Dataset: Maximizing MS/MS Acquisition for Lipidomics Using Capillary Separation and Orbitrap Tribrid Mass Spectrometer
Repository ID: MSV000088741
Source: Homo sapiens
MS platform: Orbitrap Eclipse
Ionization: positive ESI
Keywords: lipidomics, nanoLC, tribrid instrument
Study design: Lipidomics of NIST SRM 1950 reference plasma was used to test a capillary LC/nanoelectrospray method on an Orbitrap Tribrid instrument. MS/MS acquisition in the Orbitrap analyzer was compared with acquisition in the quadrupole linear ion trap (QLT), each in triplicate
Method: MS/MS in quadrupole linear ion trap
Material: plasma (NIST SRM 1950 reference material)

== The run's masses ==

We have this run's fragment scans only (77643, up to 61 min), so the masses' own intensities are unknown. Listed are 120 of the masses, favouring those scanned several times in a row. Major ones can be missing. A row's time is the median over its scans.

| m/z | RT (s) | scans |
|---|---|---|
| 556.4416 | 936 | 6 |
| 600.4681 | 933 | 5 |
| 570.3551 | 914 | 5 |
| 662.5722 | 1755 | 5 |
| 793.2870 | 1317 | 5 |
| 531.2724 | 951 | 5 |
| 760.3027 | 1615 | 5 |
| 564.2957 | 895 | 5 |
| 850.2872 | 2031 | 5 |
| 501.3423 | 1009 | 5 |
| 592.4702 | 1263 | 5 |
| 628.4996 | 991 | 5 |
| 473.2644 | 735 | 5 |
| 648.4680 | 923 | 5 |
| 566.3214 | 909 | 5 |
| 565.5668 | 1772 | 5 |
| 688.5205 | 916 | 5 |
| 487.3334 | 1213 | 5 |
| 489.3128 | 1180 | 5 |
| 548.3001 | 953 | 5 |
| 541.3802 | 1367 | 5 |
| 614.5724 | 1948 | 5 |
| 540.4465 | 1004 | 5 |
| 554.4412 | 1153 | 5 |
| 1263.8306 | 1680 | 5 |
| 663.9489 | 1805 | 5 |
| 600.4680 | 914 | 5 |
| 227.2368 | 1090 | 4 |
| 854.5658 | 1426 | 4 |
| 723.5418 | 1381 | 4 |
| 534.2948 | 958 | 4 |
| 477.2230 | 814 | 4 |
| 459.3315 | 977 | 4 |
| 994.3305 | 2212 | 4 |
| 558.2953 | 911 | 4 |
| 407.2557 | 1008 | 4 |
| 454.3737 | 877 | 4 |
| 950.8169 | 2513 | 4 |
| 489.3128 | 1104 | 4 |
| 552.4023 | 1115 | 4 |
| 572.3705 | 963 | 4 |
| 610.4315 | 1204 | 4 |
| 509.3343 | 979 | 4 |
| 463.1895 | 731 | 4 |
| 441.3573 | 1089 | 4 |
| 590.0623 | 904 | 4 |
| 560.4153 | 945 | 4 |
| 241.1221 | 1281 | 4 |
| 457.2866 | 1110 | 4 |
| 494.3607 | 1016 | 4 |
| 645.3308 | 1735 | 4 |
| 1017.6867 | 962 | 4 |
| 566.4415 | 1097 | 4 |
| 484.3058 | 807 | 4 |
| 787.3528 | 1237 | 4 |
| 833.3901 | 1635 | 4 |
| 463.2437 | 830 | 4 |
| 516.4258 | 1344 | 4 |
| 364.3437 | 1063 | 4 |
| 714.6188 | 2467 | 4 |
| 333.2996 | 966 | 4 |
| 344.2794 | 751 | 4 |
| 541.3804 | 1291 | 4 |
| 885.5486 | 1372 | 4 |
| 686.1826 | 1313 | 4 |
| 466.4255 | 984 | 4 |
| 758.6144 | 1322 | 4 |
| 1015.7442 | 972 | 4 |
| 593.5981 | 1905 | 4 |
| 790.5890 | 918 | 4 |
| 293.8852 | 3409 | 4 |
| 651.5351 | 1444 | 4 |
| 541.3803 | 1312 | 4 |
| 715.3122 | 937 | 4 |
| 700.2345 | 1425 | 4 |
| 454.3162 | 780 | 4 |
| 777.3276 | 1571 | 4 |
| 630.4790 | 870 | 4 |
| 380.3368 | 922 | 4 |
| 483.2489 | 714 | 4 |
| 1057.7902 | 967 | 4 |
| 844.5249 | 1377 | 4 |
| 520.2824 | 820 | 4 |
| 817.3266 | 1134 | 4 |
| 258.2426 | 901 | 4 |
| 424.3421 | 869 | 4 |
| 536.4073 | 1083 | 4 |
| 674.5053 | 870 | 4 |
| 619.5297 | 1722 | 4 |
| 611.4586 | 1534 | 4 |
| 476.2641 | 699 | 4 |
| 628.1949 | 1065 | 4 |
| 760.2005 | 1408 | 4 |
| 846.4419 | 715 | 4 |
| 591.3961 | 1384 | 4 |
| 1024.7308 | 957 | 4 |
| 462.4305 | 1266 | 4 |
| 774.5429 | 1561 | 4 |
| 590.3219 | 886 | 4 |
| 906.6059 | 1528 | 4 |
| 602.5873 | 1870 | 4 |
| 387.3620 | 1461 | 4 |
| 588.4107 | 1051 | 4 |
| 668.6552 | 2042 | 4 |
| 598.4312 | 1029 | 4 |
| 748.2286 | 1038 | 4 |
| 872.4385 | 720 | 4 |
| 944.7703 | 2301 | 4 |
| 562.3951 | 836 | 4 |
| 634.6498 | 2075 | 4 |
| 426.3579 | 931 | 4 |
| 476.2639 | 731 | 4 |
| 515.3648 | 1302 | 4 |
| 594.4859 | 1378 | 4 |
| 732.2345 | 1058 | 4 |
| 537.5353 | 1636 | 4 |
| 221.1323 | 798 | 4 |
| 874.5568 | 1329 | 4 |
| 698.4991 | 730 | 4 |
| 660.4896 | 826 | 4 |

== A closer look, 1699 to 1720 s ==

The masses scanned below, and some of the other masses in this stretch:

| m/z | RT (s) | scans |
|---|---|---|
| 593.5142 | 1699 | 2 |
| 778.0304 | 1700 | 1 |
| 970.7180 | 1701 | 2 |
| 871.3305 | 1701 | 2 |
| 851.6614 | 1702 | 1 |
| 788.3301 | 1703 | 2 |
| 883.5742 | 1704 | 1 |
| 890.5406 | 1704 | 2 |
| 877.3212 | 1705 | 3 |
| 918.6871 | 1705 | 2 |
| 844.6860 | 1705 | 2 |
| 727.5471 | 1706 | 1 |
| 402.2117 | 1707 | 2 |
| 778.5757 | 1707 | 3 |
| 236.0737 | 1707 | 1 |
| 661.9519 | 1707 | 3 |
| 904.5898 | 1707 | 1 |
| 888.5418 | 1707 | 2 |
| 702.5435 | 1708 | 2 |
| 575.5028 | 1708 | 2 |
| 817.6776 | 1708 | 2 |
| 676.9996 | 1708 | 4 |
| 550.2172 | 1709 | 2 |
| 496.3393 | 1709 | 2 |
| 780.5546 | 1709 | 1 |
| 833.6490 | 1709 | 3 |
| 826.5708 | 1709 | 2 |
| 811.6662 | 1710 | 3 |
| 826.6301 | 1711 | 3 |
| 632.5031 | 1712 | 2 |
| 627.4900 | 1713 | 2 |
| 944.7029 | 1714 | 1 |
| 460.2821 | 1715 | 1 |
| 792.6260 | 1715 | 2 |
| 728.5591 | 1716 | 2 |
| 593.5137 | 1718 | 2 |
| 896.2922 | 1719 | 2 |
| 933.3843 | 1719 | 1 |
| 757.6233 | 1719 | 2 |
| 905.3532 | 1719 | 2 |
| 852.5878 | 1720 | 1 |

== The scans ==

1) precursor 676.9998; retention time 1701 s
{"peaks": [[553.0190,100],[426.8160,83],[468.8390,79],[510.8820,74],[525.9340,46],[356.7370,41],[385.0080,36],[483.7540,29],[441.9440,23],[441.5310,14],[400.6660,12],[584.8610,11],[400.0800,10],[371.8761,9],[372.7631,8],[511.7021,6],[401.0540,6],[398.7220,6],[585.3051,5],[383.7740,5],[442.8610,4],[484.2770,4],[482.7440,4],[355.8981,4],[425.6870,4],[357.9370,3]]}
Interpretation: Reads as inorganic or metal-containing ion.

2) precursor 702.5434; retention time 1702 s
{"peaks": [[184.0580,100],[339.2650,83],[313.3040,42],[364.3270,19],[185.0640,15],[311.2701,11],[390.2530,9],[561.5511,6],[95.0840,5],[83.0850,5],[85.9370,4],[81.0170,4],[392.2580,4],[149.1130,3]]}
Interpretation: Composition C39H77NO7P+; not identified further. A better scan would help confirm this.

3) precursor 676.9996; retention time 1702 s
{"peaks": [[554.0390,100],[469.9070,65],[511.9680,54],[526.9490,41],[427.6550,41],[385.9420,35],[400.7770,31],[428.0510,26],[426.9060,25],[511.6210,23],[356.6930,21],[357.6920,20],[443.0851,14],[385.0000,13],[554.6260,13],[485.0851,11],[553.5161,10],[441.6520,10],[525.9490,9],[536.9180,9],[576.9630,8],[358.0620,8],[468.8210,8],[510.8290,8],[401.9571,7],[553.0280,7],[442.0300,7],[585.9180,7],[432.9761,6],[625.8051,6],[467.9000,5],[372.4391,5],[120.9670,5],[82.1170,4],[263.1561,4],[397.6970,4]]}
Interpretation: Reads as inorganic or metal-containing ion.

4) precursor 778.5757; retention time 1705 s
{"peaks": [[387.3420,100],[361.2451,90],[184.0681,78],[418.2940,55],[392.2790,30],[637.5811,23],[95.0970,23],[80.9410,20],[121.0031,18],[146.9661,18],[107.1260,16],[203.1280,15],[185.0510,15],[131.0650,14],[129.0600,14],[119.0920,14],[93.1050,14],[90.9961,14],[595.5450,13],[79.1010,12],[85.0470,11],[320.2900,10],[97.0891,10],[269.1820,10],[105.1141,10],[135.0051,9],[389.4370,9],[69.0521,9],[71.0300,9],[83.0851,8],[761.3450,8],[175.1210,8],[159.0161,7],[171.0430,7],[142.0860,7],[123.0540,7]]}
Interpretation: Tentative composition C45H81NO7P+.

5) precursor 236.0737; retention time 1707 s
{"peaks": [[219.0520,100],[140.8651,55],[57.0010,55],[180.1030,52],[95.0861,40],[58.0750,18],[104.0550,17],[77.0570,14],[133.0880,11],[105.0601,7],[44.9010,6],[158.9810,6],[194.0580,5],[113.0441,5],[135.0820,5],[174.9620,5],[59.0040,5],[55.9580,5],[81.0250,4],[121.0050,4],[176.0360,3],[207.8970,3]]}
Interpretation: Tentative composition C12H14NO2S+. A better scan would help confirm this.

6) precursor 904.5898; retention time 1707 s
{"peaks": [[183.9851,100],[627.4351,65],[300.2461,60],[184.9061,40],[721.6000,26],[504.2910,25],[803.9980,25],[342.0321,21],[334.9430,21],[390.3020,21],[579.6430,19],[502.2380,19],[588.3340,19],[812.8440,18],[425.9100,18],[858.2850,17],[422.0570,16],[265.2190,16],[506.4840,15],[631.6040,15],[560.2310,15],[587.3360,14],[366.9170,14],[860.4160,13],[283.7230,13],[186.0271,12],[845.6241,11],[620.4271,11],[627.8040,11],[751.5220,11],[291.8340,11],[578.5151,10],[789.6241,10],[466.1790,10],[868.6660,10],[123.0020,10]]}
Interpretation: Tentative composition C47H87NO13P+.

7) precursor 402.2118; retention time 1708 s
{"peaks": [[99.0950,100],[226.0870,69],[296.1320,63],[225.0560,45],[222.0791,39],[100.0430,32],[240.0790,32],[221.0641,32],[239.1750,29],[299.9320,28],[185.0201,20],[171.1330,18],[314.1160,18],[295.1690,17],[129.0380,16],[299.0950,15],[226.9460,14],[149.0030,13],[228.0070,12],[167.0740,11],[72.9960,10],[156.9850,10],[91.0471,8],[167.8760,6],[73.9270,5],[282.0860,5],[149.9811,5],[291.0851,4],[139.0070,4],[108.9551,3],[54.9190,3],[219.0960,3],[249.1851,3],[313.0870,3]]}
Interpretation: Reads as siloxane background ion. A better scan would help confirm this.

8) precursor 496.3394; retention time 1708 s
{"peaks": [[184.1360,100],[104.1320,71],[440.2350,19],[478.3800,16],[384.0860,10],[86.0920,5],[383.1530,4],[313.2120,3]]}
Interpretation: Tentative composition C24H51NO7P+.

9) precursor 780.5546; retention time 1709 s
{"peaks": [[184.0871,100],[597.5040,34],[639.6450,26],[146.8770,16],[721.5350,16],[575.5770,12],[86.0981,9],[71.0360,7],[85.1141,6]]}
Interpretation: Probably PC 36:4;O, C44H80NO9P, as [M+H-H2O]+.

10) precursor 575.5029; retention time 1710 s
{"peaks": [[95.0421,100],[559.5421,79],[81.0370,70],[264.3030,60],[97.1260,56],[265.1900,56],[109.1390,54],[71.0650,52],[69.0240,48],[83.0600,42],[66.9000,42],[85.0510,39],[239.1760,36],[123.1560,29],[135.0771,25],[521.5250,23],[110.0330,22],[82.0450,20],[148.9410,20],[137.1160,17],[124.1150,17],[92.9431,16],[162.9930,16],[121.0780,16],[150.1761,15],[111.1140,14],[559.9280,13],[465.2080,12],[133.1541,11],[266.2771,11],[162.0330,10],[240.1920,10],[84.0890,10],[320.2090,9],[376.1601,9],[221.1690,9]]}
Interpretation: Composition C37H67O4+; not identified further. A better scan would help confirm this. Much of the strong signal is not assigned to this ion.

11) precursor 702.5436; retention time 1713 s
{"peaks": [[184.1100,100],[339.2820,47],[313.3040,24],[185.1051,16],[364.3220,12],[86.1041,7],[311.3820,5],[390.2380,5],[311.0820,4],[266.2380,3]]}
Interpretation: Tentative composition C39H77NO7P+. Likely class: Glycerophospholipids.
Annotated peaks: 390.2380 C19H37NO5P+ | 184.1100 C6H19NO3P+

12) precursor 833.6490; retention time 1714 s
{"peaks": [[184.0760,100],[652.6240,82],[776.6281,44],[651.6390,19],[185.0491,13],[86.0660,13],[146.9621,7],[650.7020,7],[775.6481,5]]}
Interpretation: Tentative composition C47H91N2NaO6P+. Likely class: Sphingolipids. A better scan would help confirm this.
Annotated peaks: 775.6481 C47H88N2O4P+ | 184.0760 C12H10NO+

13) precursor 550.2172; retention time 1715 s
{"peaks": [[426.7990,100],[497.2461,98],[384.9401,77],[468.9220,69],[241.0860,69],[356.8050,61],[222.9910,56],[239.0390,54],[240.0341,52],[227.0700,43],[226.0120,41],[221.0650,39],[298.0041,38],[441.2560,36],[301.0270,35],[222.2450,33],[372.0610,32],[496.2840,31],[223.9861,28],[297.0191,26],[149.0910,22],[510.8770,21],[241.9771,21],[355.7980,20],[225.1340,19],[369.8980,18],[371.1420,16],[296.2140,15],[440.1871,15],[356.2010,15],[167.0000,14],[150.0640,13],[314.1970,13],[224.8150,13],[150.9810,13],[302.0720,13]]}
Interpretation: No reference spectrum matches. Formula: undetermined.

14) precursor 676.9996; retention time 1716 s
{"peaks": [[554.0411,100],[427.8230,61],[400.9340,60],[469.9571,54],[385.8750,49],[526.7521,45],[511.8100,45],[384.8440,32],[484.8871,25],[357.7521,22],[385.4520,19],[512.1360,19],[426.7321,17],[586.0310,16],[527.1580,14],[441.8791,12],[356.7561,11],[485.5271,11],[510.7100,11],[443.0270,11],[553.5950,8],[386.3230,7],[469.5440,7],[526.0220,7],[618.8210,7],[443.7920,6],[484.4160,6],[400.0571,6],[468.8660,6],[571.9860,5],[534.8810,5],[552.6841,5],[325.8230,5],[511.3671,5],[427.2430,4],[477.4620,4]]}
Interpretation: Reads as inorganic or metal-containing ion.

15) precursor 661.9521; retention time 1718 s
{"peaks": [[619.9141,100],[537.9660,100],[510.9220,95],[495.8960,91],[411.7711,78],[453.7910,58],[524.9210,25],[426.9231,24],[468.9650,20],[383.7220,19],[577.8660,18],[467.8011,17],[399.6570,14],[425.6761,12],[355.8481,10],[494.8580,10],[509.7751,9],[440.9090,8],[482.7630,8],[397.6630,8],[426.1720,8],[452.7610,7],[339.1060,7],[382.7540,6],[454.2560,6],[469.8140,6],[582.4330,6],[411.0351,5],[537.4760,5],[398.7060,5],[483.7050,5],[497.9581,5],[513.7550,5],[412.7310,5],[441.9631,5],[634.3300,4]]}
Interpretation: Reads as inorganic or metal-containing ion.

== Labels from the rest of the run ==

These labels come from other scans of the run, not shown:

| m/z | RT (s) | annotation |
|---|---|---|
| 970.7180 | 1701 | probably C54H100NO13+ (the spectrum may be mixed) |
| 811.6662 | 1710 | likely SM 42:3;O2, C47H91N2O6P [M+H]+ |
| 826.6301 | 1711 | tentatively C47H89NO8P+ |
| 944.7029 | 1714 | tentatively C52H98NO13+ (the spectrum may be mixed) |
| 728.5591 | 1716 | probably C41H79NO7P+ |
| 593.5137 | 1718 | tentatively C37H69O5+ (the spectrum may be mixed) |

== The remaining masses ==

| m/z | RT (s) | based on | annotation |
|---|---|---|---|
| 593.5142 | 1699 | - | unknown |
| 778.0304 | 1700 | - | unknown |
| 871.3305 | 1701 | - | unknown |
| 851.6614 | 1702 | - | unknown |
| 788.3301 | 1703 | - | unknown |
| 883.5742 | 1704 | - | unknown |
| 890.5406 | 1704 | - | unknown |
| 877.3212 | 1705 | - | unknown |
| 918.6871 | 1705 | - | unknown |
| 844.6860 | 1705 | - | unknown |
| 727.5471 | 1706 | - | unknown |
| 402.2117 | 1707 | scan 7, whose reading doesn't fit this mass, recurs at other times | unknown (perhaps background, or a peak's tail) |
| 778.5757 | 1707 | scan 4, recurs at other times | tentatively C45H81NO7P+ (perhaps background, or a peak's tail) |
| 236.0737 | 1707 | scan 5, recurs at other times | tentatively C12H14NO2S+ (perhaps background, or a peak's tail) |
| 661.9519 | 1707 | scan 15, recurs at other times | probably an inorganic or metal-containing ion (perhaps background, or a peak's tail) |
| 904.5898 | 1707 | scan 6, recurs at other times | tentatively C47H87NO13P+ (perhaps background, or a peak's tail) |
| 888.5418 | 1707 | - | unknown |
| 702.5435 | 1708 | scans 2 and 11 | probably C39H77NO7P+ |
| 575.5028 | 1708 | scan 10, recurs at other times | probably C37H67O4+ (the spectrum may be mixed) (perhaps background, or a peak's tail) |
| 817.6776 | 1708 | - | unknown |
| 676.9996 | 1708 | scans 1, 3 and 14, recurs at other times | probably an inorganic or metal-containing ion (perhaps background, or a peak's tail) |
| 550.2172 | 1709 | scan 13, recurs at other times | unknown (perhaps background, or a peak's tail) |
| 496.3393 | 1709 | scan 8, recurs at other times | tentatively C24H51NO7P+ (perhaps background, or a peak's tail) |
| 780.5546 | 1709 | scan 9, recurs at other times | likely PC 36:4;O, C44H80NO9P [M+H-H2O]+ (perhaps background, or a peak's tail) |
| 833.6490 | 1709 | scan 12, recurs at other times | tentatively C47H91N2NaO6P+ (perhaps background, or a peak's tail) |
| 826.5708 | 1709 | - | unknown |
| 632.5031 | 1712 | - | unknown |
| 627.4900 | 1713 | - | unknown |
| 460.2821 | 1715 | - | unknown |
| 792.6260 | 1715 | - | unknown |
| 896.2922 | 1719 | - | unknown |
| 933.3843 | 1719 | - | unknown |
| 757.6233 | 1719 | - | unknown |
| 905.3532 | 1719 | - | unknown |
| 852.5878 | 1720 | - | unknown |